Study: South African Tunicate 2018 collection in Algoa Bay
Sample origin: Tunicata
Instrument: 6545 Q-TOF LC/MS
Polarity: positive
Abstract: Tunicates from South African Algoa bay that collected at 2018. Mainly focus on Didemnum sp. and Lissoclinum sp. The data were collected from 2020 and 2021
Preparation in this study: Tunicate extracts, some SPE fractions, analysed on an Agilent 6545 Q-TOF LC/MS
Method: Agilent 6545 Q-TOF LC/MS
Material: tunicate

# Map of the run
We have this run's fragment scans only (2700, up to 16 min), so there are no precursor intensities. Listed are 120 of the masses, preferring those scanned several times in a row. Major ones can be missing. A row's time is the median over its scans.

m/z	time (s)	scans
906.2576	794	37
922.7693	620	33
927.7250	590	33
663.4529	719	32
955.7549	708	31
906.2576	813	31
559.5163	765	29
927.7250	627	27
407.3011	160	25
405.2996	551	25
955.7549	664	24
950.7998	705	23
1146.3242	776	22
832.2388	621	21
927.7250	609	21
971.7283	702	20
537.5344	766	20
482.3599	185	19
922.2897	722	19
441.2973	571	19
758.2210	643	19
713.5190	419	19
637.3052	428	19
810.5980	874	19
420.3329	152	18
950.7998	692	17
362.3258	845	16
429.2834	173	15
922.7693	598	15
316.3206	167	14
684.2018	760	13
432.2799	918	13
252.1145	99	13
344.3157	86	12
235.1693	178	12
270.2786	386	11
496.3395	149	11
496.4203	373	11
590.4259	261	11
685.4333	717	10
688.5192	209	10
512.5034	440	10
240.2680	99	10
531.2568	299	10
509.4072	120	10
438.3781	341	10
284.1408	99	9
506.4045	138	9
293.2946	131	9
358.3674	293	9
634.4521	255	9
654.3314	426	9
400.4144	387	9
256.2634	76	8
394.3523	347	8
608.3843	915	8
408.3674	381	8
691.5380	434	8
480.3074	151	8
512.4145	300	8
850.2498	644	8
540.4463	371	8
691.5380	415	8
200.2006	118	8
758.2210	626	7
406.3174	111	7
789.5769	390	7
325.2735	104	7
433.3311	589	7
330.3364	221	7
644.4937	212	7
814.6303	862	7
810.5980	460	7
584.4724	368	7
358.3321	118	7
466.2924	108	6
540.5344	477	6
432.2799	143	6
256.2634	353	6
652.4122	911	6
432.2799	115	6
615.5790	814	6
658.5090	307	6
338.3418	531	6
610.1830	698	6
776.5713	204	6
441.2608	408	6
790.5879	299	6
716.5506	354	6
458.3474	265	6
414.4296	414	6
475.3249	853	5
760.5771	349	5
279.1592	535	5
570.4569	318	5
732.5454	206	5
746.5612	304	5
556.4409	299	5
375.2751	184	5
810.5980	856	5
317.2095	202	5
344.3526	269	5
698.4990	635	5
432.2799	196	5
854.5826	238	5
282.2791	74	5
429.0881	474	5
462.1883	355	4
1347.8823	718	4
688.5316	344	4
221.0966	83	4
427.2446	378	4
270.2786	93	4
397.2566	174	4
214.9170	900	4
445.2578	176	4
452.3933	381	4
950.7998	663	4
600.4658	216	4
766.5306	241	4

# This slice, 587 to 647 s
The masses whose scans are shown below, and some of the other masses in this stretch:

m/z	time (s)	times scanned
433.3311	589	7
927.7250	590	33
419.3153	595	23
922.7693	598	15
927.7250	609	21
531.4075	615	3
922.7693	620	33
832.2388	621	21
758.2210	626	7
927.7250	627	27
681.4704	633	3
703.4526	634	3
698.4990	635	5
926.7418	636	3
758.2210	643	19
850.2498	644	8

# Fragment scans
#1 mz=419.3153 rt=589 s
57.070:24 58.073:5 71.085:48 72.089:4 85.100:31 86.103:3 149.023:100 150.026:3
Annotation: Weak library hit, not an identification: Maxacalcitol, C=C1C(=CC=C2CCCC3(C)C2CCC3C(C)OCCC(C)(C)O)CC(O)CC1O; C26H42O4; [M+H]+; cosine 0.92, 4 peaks. Tentative formulas, best first: C26H43O4+ 0.88. The first would be C26H42O4 as [M+H]+. If C26H43O4+: peaks explained: 149.023 C8H5O3+, 85.100 C6H13+, 71.085 C5H11+, 57.070 C4H9+.

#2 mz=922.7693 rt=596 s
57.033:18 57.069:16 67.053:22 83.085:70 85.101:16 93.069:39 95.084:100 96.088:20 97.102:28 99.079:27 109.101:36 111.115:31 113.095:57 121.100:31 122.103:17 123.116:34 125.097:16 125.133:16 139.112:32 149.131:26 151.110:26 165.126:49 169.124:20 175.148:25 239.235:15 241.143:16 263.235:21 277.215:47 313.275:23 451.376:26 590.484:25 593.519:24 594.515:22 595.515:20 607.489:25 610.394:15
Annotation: Best ion formula, uncertain: C55H104NO9+.

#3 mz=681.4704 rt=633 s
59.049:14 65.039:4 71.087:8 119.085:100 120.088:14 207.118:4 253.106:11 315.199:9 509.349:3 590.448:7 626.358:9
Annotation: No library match. No confident formula. By mass alone: 119.085 C9H11+, 59.049 C3H7O+.

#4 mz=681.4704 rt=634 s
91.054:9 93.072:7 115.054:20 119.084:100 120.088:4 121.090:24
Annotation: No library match. No confident formula. By mass alone: 115.054 C9H7+, 91.054 C7H7+.

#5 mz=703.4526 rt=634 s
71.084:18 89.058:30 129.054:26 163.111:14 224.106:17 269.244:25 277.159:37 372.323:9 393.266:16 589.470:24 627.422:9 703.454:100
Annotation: Best ion formula, uncertain: C42H64NaO7+. This scan alone may not settle the call.

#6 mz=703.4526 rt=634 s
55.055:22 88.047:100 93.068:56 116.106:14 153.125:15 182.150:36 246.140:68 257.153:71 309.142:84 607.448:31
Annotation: Best ion formula, uncertain: C42H64NaO7+. This scan alone may not settle the call.

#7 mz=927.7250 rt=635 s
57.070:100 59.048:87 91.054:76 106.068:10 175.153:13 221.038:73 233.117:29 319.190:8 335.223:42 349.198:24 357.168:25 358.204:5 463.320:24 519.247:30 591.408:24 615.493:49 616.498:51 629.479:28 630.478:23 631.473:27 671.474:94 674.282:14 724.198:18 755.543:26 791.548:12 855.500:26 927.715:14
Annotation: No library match. No confident formula. By mass alone: 91.054 C7H7+, 59.048 C3H7O+, 57.070 C4H9+. Commonly read as 91.054 (benzyl or tropylium), though other structures fit.

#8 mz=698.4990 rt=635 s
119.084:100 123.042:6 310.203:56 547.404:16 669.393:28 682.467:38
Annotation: Best ion formula, uncertain: C42H68NO7+. This scan alone may not settle the call. Much of the strong signal is not assigned to this ion.

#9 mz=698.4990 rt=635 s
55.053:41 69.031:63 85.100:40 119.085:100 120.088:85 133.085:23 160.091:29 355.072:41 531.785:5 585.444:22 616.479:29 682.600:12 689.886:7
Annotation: Best ion formula, uncertain: C42H68NO7+. This scan alone may not settle the call.

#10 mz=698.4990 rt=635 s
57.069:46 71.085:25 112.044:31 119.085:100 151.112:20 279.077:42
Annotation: Best ion formula, uncertain: C42H68NO7+. This scan alone may not settle the call. Confidence 0.77.
Peak formulas, by exact mass: 57.069 C4H9+ | 71.085 C5H11+ | 119.085 C9H11+ | 151.112 C10H15O+

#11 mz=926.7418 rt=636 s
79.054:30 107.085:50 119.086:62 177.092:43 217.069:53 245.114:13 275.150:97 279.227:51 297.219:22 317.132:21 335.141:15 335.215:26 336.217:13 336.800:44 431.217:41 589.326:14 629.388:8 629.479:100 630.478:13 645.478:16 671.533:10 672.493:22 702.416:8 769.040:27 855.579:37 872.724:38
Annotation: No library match. No confident formula. By mass alone: 107.085 C8H11+, 79.054 C6H7+.

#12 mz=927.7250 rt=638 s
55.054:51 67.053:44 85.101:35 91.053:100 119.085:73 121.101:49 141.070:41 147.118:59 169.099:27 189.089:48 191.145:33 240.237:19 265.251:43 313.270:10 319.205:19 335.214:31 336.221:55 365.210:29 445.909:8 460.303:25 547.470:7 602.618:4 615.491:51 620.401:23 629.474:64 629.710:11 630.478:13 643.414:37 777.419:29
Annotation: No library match. No confident formula. By mass alone: 141.070 C11H9+, 121.101 C9H13+, 119.085 C9H11+, 91.053 C7H7+, 85.101 C6H13+, 55.054 C4H7+. Commonly read as 91.053 (benzyl or tropylium), though other structures fit.

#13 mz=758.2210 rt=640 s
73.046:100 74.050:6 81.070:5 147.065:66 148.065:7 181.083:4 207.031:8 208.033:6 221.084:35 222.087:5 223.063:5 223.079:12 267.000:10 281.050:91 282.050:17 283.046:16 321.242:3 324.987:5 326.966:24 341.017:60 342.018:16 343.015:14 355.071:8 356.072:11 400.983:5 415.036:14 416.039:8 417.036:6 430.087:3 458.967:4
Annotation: Reads as siloxane background ion. Confidence 0.95.

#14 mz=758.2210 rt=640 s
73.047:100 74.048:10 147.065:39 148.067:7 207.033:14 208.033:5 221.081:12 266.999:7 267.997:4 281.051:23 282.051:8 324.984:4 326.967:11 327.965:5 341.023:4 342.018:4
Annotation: Reads as siloxane background ion. Confidence 0.95.

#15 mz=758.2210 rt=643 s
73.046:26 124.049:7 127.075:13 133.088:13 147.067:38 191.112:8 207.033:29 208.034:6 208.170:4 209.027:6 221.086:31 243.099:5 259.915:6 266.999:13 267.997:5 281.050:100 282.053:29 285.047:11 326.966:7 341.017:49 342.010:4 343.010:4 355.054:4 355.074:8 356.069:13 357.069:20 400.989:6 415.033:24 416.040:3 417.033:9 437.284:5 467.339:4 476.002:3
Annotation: Reads as siloxane background ion. Confidence 0.95.

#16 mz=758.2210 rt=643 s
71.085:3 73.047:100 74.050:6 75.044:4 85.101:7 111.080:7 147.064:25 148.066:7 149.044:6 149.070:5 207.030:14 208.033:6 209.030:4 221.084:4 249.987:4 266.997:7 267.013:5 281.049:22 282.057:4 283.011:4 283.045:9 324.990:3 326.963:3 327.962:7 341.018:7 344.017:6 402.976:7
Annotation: Reads as siloxane background ion. Confidence 0.95.

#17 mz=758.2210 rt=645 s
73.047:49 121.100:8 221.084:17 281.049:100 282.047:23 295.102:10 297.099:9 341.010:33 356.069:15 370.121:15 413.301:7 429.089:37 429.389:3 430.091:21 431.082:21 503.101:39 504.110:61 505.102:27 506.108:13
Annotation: Reads as siloxane background ion. Confidence 0.95.

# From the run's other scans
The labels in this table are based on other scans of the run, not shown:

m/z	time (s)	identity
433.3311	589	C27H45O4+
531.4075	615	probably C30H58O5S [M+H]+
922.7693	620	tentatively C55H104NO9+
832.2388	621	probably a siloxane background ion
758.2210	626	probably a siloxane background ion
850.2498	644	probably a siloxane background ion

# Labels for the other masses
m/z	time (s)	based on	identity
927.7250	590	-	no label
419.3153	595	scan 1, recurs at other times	no label (perhaps background, or a peak's tail)
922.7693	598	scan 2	tentatively C55H104NO9+
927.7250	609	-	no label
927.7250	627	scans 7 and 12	no label
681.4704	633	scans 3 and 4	no label
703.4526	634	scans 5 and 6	tentatively C42H64NaO7+
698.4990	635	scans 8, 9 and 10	tentatively C42H68NO7+ (the spectrum may be mixed)
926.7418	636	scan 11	no label
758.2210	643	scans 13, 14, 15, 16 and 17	probably a siloxane background ion